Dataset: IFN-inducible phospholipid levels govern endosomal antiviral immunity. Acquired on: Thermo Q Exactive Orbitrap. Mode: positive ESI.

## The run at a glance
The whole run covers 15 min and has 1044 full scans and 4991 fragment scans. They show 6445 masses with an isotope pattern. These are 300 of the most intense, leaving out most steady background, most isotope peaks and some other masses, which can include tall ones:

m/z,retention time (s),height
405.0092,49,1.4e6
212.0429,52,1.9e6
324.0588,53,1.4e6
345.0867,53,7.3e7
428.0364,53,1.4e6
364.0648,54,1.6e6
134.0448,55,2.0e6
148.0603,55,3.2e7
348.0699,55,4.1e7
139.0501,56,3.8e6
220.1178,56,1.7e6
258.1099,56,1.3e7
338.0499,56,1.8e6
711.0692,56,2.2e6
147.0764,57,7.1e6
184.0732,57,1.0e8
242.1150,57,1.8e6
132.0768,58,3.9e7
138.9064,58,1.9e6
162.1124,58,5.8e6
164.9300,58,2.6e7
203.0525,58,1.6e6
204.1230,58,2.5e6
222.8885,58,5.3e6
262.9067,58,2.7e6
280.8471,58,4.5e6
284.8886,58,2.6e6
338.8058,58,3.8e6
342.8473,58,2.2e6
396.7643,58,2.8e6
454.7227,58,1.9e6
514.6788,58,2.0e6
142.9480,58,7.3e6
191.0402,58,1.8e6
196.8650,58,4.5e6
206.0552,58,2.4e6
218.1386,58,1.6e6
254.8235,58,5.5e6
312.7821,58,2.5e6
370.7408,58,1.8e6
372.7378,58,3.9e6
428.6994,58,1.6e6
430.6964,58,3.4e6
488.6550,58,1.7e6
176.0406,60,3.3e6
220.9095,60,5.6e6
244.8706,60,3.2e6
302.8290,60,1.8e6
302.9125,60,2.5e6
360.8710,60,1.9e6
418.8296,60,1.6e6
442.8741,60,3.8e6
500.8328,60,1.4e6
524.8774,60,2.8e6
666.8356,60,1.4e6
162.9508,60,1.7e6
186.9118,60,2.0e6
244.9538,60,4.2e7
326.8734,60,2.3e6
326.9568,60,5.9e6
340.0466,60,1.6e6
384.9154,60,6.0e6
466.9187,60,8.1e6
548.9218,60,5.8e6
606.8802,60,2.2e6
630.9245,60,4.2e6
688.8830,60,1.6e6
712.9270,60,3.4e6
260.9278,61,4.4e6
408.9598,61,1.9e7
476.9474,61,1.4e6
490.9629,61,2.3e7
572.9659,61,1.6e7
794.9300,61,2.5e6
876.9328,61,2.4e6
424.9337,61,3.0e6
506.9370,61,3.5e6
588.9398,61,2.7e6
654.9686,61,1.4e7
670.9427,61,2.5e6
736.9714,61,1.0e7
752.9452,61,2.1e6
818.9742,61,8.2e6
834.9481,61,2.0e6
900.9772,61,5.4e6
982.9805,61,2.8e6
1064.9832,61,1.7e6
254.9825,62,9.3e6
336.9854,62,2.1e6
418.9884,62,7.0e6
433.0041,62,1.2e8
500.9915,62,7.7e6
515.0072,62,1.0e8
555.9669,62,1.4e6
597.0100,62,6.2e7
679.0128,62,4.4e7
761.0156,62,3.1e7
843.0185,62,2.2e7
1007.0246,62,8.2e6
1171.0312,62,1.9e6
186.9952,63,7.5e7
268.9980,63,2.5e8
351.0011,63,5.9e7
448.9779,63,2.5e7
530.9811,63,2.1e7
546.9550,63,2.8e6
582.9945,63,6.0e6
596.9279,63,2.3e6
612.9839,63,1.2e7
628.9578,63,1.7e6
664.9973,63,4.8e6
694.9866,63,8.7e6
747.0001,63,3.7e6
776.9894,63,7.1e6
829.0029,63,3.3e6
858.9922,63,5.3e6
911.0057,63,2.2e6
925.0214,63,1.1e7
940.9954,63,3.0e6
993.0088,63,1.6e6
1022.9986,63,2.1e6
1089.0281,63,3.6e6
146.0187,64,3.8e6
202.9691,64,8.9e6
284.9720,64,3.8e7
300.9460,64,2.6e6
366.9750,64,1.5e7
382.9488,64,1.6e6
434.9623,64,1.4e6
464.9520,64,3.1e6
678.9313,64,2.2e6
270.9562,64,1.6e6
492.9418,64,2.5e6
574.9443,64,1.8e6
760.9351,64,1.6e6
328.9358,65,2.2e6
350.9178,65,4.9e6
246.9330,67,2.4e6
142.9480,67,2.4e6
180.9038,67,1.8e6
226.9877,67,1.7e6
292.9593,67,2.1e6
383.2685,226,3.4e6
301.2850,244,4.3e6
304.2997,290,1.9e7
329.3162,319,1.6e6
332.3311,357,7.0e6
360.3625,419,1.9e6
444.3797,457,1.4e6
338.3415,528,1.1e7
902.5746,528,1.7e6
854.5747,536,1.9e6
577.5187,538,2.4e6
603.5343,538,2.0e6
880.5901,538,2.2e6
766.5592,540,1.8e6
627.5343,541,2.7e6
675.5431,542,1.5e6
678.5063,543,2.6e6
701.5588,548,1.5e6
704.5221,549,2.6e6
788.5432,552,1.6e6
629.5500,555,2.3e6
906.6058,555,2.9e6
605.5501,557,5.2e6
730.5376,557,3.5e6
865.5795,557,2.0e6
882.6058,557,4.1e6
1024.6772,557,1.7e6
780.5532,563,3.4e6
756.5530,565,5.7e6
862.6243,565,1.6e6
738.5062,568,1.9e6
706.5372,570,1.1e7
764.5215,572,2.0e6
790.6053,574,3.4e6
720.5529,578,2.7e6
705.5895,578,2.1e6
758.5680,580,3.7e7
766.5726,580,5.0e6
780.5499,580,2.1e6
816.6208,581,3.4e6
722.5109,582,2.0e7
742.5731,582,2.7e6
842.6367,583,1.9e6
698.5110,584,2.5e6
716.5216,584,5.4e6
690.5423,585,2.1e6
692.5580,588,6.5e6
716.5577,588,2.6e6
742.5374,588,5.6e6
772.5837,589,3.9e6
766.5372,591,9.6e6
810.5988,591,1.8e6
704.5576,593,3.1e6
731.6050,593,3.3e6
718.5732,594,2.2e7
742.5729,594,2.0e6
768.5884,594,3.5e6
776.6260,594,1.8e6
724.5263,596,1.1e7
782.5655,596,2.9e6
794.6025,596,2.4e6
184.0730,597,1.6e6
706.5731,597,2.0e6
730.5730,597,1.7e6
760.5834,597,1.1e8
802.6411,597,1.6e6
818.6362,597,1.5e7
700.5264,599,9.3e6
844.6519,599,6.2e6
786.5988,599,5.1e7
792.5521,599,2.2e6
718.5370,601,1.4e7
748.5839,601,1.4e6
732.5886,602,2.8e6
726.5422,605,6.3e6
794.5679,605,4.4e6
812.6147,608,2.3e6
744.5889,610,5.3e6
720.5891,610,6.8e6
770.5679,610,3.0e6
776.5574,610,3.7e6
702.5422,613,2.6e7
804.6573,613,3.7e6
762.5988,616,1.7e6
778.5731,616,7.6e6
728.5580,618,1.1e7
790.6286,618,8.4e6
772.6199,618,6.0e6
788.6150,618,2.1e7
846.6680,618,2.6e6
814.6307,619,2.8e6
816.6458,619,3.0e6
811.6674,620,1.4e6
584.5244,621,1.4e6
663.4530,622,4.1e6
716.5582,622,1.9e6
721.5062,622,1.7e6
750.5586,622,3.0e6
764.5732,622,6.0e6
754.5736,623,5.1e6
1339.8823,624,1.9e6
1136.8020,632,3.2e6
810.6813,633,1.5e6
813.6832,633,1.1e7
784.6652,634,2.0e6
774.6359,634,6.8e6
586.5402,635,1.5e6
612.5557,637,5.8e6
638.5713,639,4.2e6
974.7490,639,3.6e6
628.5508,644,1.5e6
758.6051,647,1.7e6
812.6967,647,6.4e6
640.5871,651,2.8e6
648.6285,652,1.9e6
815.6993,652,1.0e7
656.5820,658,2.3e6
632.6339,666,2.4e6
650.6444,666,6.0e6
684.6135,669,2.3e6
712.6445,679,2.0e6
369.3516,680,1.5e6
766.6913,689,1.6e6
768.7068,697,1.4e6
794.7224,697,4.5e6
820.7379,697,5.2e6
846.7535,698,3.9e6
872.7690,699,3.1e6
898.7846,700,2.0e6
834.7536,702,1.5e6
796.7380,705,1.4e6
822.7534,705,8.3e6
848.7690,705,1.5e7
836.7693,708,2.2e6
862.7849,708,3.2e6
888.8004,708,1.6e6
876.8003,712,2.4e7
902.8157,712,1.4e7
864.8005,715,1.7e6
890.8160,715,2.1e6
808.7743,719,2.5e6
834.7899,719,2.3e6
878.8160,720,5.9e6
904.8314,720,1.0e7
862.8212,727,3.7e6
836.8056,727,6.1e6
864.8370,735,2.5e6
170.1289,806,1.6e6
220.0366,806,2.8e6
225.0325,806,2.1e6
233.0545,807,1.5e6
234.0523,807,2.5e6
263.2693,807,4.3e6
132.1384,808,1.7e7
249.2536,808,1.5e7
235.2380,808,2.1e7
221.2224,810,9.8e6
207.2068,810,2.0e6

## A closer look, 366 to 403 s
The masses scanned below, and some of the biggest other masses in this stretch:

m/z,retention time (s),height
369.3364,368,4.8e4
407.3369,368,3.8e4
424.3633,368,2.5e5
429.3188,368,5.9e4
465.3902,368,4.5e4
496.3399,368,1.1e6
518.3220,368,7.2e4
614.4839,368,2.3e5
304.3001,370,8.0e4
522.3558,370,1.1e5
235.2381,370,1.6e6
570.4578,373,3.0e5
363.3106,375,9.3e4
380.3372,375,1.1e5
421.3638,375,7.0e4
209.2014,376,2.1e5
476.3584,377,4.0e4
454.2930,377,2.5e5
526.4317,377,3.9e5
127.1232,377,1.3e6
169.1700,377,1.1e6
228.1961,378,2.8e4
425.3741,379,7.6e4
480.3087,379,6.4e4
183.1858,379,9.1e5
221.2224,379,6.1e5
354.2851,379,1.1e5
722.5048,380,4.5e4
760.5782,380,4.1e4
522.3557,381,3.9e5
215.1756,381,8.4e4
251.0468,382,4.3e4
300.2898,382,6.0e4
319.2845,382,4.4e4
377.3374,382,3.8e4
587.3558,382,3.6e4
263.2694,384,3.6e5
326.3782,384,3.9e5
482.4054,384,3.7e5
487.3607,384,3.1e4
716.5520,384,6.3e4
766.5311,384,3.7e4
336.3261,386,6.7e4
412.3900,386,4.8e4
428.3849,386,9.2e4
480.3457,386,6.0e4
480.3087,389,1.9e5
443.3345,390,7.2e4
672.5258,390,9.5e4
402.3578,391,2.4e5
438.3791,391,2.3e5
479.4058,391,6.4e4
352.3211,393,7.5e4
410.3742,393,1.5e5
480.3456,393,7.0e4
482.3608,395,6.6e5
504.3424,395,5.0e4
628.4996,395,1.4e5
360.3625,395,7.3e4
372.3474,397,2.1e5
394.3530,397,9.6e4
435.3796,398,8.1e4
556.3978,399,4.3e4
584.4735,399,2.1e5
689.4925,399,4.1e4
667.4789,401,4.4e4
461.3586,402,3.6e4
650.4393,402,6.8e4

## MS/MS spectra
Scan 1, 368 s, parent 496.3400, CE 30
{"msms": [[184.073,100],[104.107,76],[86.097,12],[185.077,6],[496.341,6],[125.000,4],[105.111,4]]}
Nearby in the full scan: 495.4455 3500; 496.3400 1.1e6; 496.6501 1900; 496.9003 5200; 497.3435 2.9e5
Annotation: lysophosphatidylcholine; LPC 16:0; C24H50NO7P; [M+H]+.
Fragment ions: 86.097 C5H12N+ | 104.107 C5H14NO+ | 125.000 C2H6O4P+ | 184.073 C5H15NO4P+ | 496.341 precursor

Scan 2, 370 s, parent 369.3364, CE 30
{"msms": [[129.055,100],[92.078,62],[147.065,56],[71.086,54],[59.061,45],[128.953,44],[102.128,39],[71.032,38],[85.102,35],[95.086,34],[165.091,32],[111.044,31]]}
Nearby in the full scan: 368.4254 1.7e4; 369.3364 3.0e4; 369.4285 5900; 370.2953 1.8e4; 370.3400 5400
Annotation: Best ion formula, uncertain: C23H45O3+.

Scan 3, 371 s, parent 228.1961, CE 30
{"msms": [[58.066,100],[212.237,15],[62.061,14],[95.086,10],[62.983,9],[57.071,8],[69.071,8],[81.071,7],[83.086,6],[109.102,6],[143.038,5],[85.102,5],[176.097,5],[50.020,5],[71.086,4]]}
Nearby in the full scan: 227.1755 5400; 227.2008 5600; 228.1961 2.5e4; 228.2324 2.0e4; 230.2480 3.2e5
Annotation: The ion is C13H26NO2+.
Fragment ions: 57.071 C4H9+ | 58.066 C3H8N+ | 62.061 C2H8NO+ | 69.071 C5H9+ | 71.086 C5H11+ | 81.071 C6H9+ | 83.086 C6H11+ | 85.102 C6H13+ | 95.086 C7H11+ | 109.102 C8H13+

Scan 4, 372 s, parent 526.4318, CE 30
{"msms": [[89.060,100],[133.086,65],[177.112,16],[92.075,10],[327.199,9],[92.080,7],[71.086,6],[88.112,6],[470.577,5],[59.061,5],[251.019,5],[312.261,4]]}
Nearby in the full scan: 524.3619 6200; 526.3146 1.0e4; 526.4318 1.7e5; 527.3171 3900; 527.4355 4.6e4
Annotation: Likely formula C27H56O8 ([M+NH4]+, ion C27H60NO8+). Likely class: Organooxygen compounds.
Fragment ions: 71.086 C5H11+
Candidates for C27H56O8 [M+NH4]+, with the chance of each: 0.19 CCCCCCCCCCCCCOCCOCCOCCOCCOCCOCCOCCO | 0.10 CCCCCCCCCCCC(C)OCCOCCOCCOCCOCCOCCOCCO (in silico) | 0.71 something else

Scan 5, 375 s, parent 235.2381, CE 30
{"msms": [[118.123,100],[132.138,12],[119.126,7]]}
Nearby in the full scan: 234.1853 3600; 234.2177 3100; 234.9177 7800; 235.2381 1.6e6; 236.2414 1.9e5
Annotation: Best ion formula, uncertain: C12H31N2O2+. This spectrum alone may not be enough to confirm it.
Fragment ions: 118.123 C6H16NO+ | 132.138 C7H18NO+

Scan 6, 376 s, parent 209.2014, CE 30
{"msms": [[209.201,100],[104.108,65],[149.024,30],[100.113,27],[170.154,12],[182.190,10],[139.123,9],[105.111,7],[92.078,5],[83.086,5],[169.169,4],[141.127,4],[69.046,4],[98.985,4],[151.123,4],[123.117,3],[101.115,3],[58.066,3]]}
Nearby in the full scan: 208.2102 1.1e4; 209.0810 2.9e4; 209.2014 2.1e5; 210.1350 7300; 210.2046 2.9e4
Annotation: Best ion formula, uncertain: C13H25N2+. This spectrum alone may not be enough to confirm it.

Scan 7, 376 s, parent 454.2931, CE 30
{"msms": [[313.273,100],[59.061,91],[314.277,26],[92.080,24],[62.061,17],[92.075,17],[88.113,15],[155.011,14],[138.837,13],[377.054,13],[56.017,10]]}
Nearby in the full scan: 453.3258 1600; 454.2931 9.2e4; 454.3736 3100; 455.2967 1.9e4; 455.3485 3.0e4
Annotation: [M+H]+ of LPE 16:0, C21H44NO7P (rule-based lipid annotation).
Fragment ions: 62.061 C2H8NO+ | 88.113 C5H14N+ | 155.011 C3H8O5P+

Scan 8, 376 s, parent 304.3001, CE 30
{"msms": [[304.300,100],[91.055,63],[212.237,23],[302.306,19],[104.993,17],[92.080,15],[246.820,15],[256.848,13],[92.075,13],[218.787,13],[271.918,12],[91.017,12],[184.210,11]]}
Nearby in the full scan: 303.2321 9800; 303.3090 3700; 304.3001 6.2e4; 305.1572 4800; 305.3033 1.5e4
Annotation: [M]+ of C21H38N; a weak lead is Benzododecinium, CCCCCCCCCCCC[N+](C)(C)Cc1ccccc1 or something close to it.

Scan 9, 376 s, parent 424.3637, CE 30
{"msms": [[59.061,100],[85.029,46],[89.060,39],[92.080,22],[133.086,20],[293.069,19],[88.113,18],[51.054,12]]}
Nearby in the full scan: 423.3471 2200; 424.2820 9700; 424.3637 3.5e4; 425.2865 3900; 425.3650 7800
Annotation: Best ion formula, uncertain: C22H50NO6+. This scan alone may not settle the call. Some main peaks are unassigned, so the spectrum may be mixed.

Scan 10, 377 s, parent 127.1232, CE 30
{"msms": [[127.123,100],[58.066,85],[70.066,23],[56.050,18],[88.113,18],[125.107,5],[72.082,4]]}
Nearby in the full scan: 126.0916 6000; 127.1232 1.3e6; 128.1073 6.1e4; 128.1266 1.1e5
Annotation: Likely formula C7H14N2 ([M+H]+, ion C7H15N2+).
Fragment ions: 56.050 C3H6N+ | 58.066 C3H8N+ | 70.066 C4H8N+ | 72.082 C4H10N+ | 88.113 C5H14N+ | 127.123 precursor

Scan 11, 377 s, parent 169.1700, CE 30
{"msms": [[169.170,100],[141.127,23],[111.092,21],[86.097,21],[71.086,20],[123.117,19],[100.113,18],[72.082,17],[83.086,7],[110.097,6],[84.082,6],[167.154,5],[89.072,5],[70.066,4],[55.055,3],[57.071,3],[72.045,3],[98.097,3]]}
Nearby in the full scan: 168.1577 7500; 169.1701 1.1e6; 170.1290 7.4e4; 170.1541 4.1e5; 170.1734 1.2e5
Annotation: Best ion formula, uncertain: C10H21N2+.
Fragment ions: 55.055 C4H7+ | 57.071 C4H9+ | 70.066 C4H8N+ | 71.086 C5H11+ | 72.082 C4H10N+ | 83.086 C6H11+ | 84.082 C5H10N+ | 86.097 C5H12N+ | 98.097 C6H12N+ | 100.113 C6H14N+ | 110.097 C7H12N+ | 111.092 C6H11N2+ | 123.117 C9H15+ | 169.170 precursor

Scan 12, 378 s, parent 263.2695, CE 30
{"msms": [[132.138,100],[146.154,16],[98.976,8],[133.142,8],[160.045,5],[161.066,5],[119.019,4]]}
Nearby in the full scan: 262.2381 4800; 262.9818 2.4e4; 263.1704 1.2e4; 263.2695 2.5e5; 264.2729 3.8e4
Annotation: Best ion formula, uncertain: C14H35N2O2+. Another ion of the same compound would help confirm this.
Fragment ions: 132.138 C7H18NO+ | 146.154 C8H20NO+

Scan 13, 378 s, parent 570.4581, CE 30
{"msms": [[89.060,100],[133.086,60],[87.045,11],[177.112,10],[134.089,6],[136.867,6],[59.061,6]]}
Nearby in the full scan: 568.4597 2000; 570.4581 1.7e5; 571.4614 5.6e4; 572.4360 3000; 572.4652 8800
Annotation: Likely formula C29H60O9 ([M+NH4]+, ion C29H64NO9+).
Fragment ions: 87.045 C4H7O2+ | 89.060 C4H9O2+ | 133.086 C6H13O3+ | 177.112 C8H17O4+
Candidates for C29H60O9 [M+NH4]+, with the chance of each: 0.26 CCCCCCCCCCCC(C)OCCOCCOCCOCCOCCOCCOCCOCCO | 0.14 CCCCCCCCCCCCCOCCOCCOCCOCCOCCOCCOCCOCCO | 0.04 CCCCCCCCCCC(CC)OCCOCCOCCOCCOCCOCCOCCOCCO (in silico) | 0.03 CCCCCCC(CCCCCC)OCCOCCOCCOCCOCCOCCOCCOCCO (in silico) | 0.53 something else

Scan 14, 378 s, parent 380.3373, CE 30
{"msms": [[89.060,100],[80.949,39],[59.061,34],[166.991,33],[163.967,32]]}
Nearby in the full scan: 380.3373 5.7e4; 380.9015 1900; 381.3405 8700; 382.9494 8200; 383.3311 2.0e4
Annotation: Best ion formula, uncertain: C20H46NO5+. This scan alone may not settle the call. Some main peaks are unassigned, so the spectrum may be mixed.

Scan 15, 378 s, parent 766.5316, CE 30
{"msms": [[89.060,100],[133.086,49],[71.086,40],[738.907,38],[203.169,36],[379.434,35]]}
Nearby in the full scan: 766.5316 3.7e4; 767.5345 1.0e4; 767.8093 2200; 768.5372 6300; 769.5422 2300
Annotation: Likely formula C39H72O13 ([M+NH4]+, ion C39H76NO13+).
Fragment ions: 71.086 C5H11+ | 89.060 C4H9O2+ | 133.086 C6H13O3+
Candidates for C39H72O13 [M+NH4]+, with the chance of each: 0.46 CCCCCCCCCc1ccc(OCCOCCOCCOCCOCCOCCOCCOCCOCCOCCOCCOCCO)cc1 | 0.54 something else

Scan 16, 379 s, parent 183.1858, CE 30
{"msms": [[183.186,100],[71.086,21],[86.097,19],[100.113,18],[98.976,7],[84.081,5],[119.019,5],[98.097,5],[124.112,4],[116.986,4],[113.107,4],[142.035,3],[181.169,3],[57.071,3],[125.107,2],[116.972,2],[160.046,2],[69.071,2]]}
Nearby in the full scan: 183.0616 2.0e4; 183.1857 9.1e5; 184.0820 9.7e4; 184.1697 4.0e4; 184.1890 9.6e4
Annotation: Likely formula C11H22N2 ([M+H]+, ion C11H23N2+).
Fragment ions: 57.071 C4H9+ | 69.071 C5H9+ | 71.086 C5H11+ | 84.081 C5H10N+ | 86.097 C5H12N+ | 98.097 C6H12N+ | 100.113 C6H14N+ | 113.107 C6H13N2+ | 124.112 C8H14N+ | 125.107 C7H13N2+ | 183.186 precursor

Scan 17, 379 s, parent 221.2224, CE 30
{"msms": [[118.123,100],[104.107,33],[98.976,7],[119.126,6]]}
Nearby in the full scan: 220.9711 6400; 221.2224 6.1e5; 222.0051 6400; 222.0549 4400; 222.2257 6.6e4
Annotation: Fragments with one fitting formula: 118.123 C6H16NO+, 104.107 C5H14NO+. Often a marker: 104.107 (choline); isomers are possible.

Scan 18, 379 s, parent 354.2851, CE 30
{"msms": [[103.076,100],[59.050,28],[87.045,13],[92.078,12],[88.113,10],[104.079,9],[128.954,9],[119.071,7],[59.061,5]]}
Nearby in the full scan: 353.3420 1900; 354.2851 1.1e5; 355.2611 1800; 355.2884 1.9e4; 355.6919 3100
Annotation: Likely formula C17H36O6 ([M+NH4]+, ion C17H40NO6+). Likely class: Organooxygen compounds. This scan alone may not settle the call.
Fragment ions: 59.050 C3H7O+ | 87.045 C4H7O2+ | 103.076 C5H11O2+ | 119.071 C5H11O3+
Candidates for C17H36O6 [M+NH4]+, with the chance of each: 0.38 CCCCOCCOCCOCOCCOCCOCCCC | 0.62 something else

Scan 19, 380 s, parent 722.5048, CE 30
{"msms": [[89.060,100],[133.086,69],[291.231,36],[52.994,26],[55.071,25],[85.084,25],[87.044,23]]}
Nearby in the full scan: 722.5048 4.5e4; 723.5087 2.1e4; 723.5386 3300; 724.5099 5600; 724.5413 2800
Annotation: Best ion formula, uncertain: C37H72NO12+.
Fragment ions: 87.044 C4H7O2+ | 89.060 C4H9O2+ | 133.086 C6H13O3+
Candidates for C37H68O12 [M+NH4]+, with the chance of each: 0.27 CCCCCCCCCc1ccc(OCCOCCOCCOCCOCCOCCOCCOCCOCCOCCOCCO)cc1 | 0.73 something else

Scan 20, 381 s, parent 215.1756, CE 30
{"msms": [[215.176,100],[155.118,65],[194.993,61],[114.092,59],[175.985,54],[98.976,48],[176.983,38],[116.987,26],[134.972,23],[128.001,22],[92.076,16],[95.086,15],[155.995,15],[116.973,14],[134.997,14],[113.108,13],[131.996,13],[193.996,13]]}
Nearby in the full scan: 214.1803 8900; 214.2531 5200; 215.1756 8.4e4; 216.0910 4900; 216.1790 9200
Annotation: Best ion formula, uncertain: C11H23N2O2+. This spectrum alone may not be enough to confirm it. Some main peaks are unassigned, so the spectrum may be mixed.

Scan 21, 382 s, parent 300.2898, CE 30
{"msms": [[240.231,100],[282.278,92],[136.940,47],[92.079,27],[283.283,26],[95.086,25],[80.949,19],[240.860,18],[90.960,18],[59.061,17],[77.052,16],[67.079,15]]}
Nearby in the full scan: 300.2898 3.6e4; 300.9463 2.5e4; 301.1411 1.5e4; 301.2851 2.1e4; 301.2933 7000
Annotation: Best ion formula, uncertain: C18H38NO2+.

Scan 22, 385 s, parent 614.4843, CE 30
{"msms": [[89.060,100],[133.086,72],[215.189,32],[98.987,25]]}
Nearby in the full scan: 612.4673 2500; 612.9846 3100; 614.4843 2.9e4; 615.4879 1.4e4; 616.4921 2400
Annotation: Best ion formula, uncertain: C31H68NO10+.
Fragment ions: 89.060 C4H9O2+ | 133.086 C6H13O3+

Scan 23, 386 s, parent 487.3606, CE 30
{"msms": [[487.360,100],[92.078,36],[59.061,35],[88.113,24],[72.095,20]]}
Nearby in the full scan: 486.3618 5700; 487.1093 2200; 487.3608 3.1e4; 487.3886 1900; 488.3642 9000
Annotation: The ion is C25H52NaO7+. Another ion of the same compound would help confirm this. Some main peaks are unassigned, so the spectrum may be mixed.

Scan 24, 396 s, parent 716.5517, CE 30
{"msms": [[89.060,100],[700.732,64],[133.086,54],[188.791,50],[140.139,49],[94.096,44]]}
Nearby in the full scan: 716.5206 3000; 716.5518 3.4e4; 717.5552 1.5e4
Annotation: Best ion formula, uncertain: C36H78NO12+. Some main peaks are unassigned, so the spectrum may be mixed.

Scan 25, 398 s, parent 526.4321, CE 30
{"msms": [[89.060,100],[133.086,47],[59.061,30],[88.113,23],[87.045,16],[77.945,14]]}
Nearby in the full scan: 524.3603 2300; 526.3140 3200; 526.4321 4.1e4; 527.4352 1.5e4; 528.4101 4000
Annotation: The ion is C27H60NO8+. Likely class: Organooxygen compounds. This scan alone may not settle the call.
Fragment ions: 87.045 C4H7O2+

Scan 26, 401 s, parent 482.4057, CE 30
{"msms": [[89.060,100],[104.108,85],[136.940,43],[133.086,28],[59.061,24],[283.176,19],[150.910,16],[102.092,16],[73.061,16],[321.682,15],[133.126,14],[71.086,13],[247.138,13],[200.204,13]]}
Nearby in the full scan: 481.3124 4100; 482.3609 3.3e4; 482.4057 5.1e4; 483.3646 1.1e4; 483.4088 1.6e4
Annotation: Best ion formula, uncertain: C25H56NO7+. This spectrum alone may not be enough to confirm it.
Fragment ions: 71.086 C5H11+ | 283.176 C12H27O7+

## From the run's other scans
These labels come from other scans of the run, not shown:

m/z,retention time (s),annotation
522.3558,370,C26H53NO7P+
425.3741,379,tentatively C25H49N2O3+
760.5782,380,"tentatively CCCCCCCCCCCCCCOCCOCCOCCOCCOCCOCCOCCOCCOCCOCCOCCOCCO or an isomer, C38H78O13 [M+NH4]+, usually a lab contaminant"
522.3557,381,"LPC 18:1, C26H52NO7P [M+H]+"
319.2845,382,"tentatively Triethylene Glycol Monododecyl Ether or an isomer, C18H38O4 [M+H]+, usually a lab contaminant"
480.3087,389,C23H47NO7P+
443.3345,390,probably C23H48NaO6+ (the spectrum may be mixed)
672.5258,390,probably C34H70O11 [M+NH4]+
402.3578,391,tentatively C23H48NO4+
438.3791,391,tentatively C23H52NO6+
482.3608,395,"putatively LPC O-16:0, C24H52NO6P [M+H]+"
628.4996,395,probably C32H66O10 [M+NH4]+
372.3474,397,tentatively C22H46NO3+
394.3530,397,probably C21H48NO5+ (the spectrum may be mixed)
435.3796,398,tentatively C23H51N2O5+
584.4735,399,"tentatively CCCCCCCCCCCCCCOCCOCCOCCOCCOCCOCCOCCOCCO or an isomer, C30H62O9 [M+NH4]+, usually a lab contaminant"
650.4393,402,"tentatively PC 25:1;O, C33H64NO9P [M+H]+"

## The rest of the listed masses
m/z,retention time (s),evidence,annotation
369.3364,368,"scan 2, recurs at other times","tentatively C23H45O3+ (perhaps background, or a peak's tail)"
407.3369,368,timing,"probably [M+H]+ of the molecule that gives 424.3633 (tentatively C22H46O6), in a PEG-type series, so probably a contaminant"
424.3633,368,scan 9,"tentatively C22H50NO6+ (the spectrum may be mixed), which with 407.3369 and 429.3188 fits [M+NH4]+ of C22H46O6, in a PEG-type series, so probably a contaminant"
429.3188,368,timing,"probably [M+Na]+ of the molecule that gives 424.3633 (tentatively C22H46O6), in a PEG-type series, so probably a contaminant"
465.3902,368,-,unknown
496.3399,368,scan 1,"LPC 16:0, C24H50NO7P [M+H]+"
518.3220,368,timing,probably [M+Na]+ of the molecule that gives 496.3399 (LPC 16:0)
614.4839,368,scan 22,tentatively C31H68NO10+
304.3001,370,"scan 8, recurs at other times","tentatively Benzododecinium or an isomer, C21H38N [M]+, usually a lab contaminant (perhaps background, or a peak's tail)"
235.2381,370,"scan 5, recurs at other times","tentatively C12H31N2O2+ (perhaps background, or a peak's tail)"
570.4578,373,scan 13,probably C29H60O9 [M+NH4]+
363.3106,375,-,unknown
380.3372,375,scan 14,tentatively C20H46NO5+ (the spectrum may be mixed)
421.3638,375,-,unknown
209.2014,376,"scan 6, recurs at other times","tentatively C13H25N2+ (perhaps background, or a peak's tail)"
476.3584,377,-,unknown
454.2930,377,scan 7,"LPE 16:0, C21H44NO7P [M+H]+"
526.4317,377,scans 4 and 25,probably C27H56O8 [M+NH4]+
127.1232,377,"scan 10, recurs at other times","probably C7H14N2 [M+H]+ (perhaps background, or a peak's tail)"
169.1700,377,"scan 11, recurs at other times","tentatively C10H21N2+ (perhaps background, or a peak's tail)"
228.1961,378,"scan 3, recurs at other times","C13H26NO2+ (perhaps background, or a peak's tail)"
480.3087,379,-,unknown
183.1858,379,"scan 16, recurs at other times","probably C11H22N2 [M+H]+ (perhaps background, or a peak's tail)"
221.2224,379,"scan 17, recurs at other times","unknown (perhaps background, or a peak's tail)"
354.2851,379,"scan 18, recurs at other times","probably C17H36O6 [M+NH4]+ (perhaps background, or a peak's tail)"
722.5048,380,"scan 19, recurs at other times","tentatively C37H72NO12+ (perhaps background, or a peak's tail)"
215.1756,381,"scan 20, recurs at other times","tentatively C11H23N2O2+ (the spectrum may be mixed) (perhaps background, or a peak's tail)"
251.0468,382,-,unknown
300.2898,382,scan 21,tentatively C18H38NO2+
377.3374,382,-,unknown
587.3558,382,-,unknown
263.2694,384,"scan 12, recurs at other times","tentatively C14H35N2O2+ (perhaps background, or a peak's tail)"
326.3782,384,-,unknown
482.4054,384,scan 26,tentatively C25H56NO7+
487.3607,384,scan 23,probably C25H52NaO7+ (the spectrum may be mixed)
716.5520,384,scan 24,tentatively C36H78NO12+ (the spectrum may be mixed)
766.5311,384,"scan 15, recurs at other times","probably C39H72O13 [M+NH4]+ (perhaps background, or a peak's tail)"
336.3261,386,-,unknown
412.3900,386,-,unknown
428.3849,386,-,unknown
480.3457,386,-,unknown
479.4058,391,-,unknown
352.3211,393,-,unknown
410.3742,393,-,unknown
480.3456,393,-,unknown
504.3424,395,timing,probably [M+Na]+ of the molecule that gives 482.3608 (putatively LPC O-16:0)
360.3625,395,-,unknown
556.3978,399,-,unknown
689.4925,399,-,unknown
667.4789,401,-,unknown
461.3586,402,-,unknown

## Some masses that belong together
- At 368 s, 2 masses probably come from one molecule, LPC 16:0 (C24H50NO7P): 496.3399 [M+H]+ and 518.3220 [M+Na]+.
- At 368 s, 3 masses probably come from one molecule, C22H46O6, in a PEG-type series, so probably a contaminant: 424.3633 [M+NH4]+, 407.3369 [M+H]+ and 429.3188 [M+Na]+.
- At 395 s, 2 masses probably come from one molecule, putatively LPC O-16:0 (C24H52NO6P): 482.3608 [M+H]+ and 504.3424 [M+Na]+.